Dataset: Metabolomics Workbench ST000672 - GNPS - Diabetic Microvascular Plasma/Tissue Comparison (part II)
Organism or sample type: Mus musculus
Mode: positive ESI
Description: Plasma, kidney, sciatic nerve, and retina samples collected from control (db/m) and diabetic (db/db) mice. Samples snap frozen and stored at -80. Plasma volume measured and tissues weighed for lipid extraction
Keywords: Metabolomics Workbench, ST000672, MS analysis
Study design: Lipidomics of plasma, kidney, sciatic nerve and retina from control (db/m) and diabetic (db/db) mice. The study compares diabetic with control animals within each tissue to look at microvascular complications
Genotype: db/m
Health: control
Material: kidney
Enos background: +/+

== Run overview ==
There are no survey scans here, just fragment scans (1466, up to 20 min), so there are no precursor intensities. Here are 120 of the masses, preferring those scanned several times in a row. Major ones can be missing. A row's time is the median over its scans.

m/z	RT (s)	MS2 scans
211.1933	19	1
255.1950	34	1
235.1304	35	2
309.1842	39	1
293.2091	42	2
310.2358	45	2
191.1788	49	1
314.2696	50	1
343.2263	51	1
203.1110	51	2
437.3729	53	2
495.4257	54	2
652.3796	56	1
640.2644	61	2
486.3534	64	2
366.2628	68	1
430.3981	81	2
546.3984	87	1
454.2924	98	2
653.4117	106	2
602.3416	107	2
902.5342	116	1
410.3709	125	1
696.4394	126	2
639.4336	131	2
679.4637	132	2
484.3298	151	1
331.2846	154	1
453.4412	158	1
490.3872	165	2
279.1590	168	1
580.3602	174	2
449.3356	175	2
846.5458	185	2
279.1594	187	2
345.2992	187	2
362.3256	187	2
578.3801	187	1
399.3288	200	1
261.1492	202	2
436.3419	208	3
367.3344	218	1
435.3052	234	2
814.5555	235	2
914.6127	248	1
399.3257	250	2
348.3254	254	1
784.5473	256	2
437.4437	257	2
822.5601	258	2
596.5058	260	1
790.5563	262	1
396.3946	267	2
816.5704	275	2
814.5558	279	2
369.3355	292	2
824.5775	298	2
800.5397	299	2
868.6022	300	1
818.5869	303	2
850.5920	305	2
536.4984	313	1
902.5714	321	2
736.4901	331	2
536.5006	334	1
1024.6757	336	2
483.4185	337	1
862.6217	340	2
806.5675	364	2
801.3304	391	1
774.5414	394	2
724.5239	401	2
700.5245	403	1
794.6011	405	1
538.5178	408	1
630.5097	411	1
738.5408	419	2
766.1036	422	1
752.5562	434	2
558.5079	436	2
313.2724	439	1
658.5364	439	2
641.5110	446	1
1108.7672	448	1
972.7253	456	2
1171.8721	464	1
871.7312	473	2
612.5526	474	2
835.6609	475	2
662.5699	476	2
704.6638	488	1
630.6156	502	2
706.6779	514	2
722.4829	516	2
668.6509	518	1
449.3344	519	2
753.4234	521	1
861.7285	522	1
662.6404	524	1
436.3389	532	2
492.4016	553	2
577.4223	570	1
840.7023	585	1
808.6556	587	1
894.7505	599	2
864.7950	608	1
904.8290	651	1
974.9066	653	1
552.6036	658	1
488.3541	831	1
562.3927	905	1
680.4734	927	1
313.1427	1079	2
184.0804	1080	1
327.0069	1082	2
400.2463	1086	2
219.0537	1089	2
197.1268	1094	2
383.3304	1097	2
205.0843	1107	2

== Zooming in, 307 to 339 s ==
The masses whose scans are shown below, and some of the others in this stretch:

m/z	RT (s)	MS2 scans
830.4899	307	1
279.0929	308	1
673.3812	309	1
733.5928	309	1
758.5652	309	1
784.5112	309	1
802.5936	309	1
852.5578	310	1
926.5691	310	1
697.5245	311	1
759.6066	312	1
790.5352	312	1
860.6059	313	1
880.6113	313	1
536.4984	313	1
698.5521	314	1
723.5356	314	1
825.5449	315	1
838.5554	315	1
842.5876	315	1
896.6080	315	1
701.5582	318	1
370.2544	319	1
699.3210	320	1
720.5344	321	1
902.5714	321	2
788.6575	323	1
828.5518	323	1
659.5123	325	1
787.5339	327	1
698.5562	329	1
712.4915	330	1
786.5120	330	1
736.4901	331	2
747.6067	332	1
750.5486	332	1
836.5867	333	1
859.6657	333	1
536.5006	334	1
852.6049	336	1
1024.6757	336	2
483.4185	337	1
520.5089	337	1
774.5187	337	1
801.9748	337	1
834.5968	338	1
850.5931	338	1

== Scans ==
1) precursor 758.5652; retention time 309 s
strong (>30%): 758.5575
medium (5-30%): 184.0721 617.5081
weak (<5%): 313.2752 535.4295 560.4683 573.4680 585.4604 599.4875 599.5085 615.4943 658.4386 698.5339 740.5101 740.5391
Fragments are those of a phosphatidylcholine. Mass fits PC 34:2, C42H80NO8P, as [M+H]+.
Peak formulas, by exact mass:
- m/z 617.5081 C39H70O3P+
- m/z 599.5085 C39H67O4+
- m/z 535.4295 C33H60O3P+
- m/z 313.2752 C19H37O3+

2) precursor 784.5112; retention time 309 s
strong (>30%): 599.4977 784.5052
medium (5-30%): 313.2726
[M+H]+ of PS 36:4, C42H74NO10P (rule-based lipid annotation).
Peak formulas, by exact mass:
- m/z 784.5052 precursor
- m/z 313.2726 C19H37O3+

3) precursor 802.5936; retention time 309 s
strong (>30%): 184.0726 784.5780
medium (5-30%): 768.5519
Best ion formula, uncertain: C44H85NO9P+. A better scan would help confirm this.

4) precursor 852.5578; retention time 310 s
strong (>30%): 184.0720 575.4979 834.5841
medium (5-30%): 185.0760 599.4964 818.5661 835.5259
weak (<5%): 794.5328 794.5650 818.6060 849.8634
Level 3: PI 34:2 | C43H79O13P | [M+NH4]+.

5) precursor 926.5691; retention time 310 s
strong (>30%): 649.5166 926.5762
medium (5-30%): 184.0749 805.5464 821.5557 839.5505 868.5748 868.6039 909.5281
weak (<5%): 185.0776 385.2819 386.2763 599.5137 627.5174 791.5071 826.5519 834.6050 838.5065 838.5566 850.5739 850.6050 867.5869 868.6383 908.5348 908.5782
Fragments are those of a phosphatidylinositol. Mass fits PI 40:7, C49H81O13P, as [M+NH4]+. Only the total of carbons and double bonds is known.
Peak formulas, by exact mass:
- m/z 926.5762 precursor
- m/z 821.5557 C43H82O12P+
- m/z 599.5137 C36H72O4P+

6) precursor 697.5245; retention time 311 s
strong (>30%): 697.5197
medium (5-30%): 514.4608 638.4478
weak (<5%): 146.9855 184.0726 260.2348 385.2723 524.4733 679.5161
[M+Na]+ of SM 32:1;O2, C37H75N2O6P.
Peak formulas, by exact mass:
- m/z 697.5197 precursor
- m/z 638.4478 C34H66NNaO6P+ (C3H9N lost)
- m/z 146.9855 C4H4O4P+

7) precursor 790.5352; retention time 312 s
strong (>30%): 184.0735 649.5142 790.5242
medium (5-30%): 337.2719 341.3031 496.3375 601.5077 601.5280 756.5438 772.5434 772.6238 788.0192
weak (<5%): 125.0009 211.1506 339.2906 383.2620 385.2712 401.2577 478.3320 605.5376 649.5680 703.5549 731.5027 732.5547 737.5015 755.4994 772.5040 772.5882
The ion is best explained as C45H77NO8P+.
Peak formulas, by exact mass:
- m/z 341.3031 C21H41O3+
- m/z 337.2719 C21H37O3+

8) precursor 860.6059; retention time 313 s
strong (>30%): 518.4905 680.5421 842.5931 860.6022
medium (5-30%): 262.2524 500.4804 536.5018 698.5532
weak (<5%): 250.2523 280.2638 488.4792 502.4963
Tentatively the lipid Hex2Cer 34:2;O2 (C46H85NO13, [M+H]+).
Peak formulas, by exact mass:
- m/z 860.6022 precursor
- m/z 842.5931 C46H84NO12+ (H2O lost)
- m/z 698.5532 C40H76NO8+
- m/z 680.5421 C40H74NO7+
- m/z 536.5018 C34H66NO3+
- m/z 518.4905 C34H64NO2+
- m/z 280.2638 C18H34NO+
- m/z 262.2524 C18H32N+

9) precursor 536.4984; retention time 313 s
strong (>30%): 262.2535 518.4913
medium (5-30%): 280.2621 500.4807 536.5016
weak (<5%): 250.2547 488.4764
Ion formula C34H66NO3+; adduct and structure open.
Peak formulas, by exact mass:
- m/z 536.5016 precursor
- m/z 518.4913 C34H64NO2+ (H2O lost)
- m/z 500.4807 C34H62NO+ (2 H2O lost)
- m/z 280.2621 C18H34NO+
- m/z 262.2535 C18H32N+
- m/z 250.2547 C17H32N+

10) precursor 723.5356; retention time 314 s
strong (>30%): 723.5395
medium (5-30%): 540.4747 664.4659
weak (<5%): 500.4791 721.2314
Tentatively the lipid SM 34:2;O2 (C39H77N2O6P, [M+Na]+).
Peak formulas, by exact mass:
- m/z 723.5395 precursor
- m/z 664.4659 C36H68NNaO6P+ (C3H9N lost)

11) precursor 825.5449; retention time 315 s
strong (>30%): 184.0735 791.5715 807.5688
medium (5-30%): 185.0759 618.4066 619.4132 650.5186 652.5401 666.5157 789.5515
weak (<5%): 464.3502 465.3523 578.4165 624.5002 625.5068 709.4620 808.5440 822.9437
Best ion formula, uncertain: C45H79NO10P+. The selected precursor is its M+1 isotope peak.

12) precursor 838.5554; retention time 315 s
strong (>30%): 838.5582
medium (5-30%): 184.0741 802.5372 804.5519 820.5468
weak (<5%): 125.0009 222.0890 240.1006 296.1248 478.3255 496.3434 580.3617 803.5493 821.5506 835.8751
Ion C46H81NO10P+, likely [M+H]+ of C46H80NO10P; structure open. Class: Glycerophospholipids.
Peak formulas, by exact mass:
- m/z 838.5582 precursor
- m/z 820.5468 C46H79NO9P+ (H2O lost)
- m/z 802.5372 C46H77NO8P+ (2 H2O lost)
- m/z 222.0890 C8H17NO4P+

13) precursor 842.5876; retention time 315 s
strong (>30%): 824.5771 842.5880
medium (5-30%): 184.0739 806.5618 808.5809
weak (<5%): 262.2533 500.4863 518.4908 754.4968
Best ion formula, uncertain: C46H85NO10P+. Another ion of the same compound would help confirm this.
Peak formulas, by exact mass:
- m/z 842.5880 precursor
- m/z 824.5771 C46H83NO9P+ (H2O lost)
- m/z 754.4968 C41H73NO9P+ (C5H12O lost)
- m/z 262.2533 C18H32N+

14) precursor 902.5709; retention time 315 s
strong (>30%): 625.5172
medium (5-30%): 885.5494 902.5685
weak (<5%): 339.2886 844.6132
Fragments are those of a phosphatidylinositol. Mass fits PI 38:5, C47H81O13P, as [M+NH4]+.
Peak formulas, by exact mass:
- m/z 902.5685 precursor
- m/z 885.5494 C47H82O13P+ (NH3 lost)
- m/z 339.2886 C21H39O3+

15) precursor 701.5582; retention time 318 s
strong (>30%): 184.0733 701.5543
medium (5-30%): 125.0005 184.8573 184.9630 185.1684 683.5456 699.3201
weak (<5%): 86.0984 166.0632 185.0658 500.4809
Elutes with scan 10, and the two masses fit one molecule, C39H77N2O6P, as [M+Na]+ there and [M+H]+ here. SM 34:2;O2, C39H77N2O6P, [M+H]+; sphingomyelin by its class-specific fragments. Sum composition; the individual chains are not resolved.
Peak formulas, by exact mass:
- m/z 701.5543 precursor
- m/z 683.5456 C39H76N2O5P+ (H2O lost)
- m/z 125.0005 C2H6O4P+

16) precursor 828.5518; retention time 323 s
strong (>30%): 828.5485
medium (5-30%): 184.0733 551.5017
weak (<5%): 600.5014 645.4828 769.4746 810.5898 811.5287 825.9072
Ion C48H79NO8P+, likely [M+H]+ of C48H78NO8P; structure open. Class: Glycerophospholipids. A better scan would help confirm this.
Peak formulas, by exact mass:
- m/z 828.5485 precursor
- m/z 811.5287 C48H76O8P+ (NH3 lost)
- m/z 769.4746 C45H70O8P+ (C3H9N lost)
- m/z 551.5017 C35H67O4+

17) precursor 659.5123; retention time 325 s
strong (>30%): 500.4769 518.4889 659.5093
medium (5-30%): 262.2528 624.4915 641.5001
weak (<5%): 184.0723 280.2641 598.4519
Ion C36H72N2O6P+, likely [M+H]+ of C36H71N2O6P; structure open. A better scan would help confirm this.
Peak formulas, by exact mass:
- m/z 659.5093 precursor
- m/z 641.5001 C36H70N2O5P+ (H2O lost)
- m/z 262.2528 C18H32N+

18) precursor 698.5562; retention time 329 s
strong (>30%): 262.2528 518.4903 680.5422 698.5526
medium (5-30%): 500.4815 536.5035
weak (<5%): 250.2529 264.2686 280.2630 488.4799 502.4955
Tentatively the lipid HexCer 34:2;O2 (C40H75NO8, [M+H]+).
Peak formulas, by exact mass:
- m/z 698.5526 precursor
- m/z 680.5422 C40H74NO7+ (H2O lost)
- m/z 536.5035 C34H66NO3+
- m/z 518.4903 C34H64NO2+
- m/z 500.4815 C34H62NO+
- m/z 280.2630 C18H34NO+
- m/z 262.2528 C18H32N+

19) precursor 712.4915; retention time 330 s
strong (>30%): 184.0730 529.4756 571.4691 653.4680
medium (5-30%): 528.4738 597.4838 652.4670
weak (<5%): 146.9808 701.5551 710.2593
Best ion formula, uncertain: C39H71NO8P+. A better scan would help confirm this.
Peak formulas, by exact mass:
- m/z 652.4670 C37H67NO6P+ (C2H4O2 lost)
- m/z 571.4691 C37H63O4+
- m/z 529.4756 C32H66O3P+

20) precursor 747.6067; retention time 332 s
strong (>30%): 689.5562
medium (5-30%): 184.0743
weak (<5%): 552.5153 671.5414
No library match. Candidate ion formulas, none certain: C41H83N2O9+ 0.31.

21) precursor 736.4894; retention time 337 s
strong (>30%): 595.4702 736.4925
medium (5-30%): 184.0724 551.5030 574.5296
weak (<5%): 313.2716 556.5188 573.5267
Ion formula C41H71NO8P+; adduct and structure open.

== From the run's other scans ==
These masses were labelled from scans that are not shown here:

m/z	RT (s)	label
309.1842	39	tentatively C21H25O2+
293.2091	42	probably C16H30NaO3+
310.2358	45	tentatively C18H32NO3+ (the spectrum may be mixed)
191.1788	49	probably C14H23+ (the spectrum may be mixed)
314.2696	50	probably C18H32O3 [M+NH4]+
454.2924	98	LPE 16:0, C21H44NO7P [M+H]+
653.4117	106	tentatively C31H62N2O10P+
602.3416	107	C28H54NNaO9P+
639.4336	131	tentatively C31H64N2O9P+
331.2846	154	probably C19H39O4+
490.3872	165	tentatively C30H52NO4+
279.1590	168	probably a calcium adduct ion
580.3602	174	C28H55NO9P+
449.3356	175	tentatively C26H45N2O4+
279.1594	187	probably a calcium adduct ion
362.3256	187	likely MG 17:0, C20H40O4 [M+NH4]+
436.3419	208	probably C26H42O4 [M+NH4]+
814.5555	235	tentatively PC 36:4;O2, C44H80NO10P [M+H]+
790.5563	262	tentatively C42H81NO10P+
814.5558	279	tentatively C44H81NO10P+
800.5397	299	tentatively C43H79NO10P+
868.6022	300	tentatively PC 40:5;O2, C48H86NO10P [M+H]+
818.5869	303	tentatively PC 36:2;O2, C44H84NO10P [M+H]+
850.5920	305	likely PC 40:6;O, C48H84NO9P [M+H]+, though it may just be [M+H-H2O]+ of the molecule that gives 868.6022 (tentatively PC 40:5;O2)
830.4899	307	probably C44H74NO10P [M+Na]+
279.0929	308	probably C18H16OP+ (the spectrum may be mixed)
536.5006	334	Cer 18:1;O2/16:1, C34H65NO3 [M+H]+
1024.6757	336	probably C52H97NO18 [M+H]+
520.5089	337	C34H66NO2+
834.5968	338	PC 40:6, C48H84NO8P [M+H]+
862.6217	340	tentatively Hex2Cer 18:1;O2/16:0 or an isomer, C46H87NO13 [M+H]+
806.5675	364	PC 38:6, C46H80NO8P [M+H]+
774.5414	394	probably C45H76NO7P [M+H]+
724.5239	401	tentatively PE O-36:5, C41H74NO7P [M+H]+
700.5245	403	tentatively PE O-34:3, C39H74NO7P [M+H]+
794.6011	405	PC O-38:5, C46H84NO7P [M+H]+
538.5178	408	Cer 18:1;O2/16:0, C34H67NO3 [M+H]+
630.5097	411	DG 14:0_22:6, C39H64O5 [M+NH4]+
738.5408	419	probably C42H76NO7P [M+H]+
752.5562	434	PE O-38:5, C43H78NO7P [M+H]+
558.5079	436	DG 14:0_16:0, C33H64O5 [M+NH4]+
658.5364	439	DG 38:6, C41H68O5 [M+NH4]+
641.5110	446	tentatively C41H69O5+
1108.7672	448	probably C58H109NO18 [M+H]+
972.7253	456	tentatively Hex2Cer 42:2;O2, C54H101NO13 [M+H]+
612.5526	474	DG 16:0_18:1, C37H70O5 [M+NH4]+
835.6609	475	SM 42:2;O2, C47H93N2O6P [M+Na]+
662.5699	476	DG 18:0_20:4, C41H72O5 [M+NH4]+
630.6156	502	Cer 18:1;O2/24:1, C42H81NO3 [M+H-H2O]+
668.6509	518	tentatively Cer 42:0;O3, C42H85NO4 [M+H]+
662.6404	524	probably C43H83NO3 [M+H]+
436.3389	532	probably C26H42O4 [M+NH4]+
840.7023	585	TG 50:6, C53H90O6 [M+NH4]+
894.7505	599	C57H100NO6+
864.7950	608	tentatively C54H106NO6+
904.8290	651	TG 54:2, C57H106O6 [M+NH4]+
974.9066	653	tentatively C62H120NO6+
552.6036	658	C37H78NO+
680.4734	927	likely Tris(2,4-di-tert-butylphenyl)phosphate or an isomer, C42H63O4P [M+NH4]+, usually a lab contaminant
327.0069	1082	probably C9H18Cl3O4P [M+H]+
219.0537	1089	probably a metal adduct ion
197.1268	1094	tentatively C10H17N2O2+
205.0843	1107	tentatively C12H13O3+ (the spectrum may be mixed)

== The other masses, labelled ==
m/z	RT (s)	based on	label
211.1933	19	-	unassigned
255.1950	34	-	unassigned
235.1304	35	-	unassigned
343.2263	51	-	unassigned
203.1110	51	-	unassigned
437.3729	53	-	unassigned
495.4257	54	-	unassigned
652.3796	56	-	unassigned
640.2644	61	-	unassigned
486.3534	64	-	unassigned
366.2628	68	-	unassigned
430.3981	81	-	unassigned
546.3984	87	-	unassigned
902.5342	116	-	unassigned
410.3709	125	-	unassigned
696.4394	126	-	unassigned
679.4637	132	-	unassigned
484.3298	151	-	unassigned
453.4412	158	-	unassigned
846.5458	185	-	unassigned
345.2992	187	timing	probably [M+H]+ of the molecule that gives 362.3256 (likely MG 17:0)
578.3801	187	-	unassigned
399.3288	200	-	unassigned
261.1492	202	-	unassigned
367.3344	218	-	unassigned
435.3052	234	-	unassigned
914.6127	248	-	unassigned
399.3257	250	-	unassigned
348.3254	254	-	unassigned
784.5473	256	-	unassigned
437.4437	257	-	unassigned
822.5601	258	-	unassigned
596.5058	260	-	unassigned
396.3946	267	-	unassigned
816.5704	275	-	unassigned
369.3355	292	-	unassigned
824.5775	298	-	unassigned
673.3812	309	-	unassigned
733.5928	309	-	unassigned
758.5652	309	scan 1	PC 34:2, C42H80NO8P [M+H]+
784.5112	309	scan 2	PS 36:4, C42H74NO10P [M+H]+
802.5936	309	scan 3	tentatively C44H85NO9P+
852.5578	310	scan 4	PI 34:2, C43H79O13P [M+NH4]+
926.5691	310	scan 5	PI 40:7, C49H81O13P [M+NH4]+
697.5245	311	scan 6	SM 32:1;O2, C37H75N2O6P [M+Na]+
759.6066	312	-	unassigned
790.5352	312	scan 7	C45H77NO8P+
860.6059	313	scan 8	tentatively Hex2Cer 34:2;O2, C46H85NO13 [M+H]+
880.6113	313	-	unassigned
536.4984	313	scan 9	C34H66NO3+
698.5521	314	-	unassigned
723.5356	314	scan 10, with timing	probably [M+Na]+ of the molecule that gives 701.5582 (SM 34:2;O2)
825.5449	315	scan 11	perhaps an isotope peak of C45H79NO10P+
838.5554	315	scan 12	probably C46H80NO10P [M+H]+
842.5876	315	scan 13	tentatively C46H85NO10P+
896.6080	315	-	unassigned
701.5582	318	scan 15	SM 34:2;O2, C39H77N2O6P [M+H]+
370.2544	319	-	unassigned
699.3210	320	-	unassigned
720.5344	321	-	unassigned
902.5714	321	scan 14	PI 38:5, C47H81O13P [M+NH4]+
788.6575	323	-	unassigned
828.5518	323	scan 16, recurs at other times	probably C48H78NO8P [M+H]+ (perhaps background, or a peak's tail)
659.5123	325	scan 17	probably C36H71N2O6P [M+H]+
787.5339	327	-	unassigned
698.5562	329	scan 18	tentatively HexCer 34:2;O2, C40H75NO8 [M+H]+
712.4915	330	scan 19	tentatively C39H71NO8P+
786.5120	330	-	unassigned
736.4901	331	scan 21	probably C41H71NO8P+
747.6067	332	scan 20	unassigned
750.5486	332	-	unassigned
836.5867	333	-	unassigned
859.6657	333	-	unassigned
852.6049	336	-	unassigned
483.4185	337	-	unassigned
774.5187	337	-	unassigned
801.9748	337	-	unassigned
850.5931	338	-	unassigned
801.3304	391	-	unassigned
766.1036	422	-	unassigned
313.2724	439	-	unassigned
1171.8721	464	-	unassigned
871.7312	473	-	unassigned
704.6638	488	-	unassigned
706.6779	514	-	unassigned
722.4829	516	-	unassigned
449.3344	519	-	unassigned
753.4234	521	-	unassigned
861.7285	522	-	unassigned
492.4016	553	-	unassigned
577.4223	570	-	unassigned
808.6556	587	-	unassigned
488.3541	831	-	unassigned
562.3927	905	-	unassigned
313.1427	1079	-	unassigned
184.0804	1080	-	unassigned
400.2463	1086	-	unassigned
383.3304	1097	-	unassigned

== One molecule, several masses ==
- At 187 s, 2 masses probably come from one molecule, likely MG 17:0 (C20H40O4): 362.3256 [M+NH4]+ and 345.2992 [M+H]+.
- At 318 s, 2 masses probably come from one molecule, SM 34:2;O2 (C39H77N2O6P): 701.5582 [M+H]+ and 723.5356 [M+Na]+.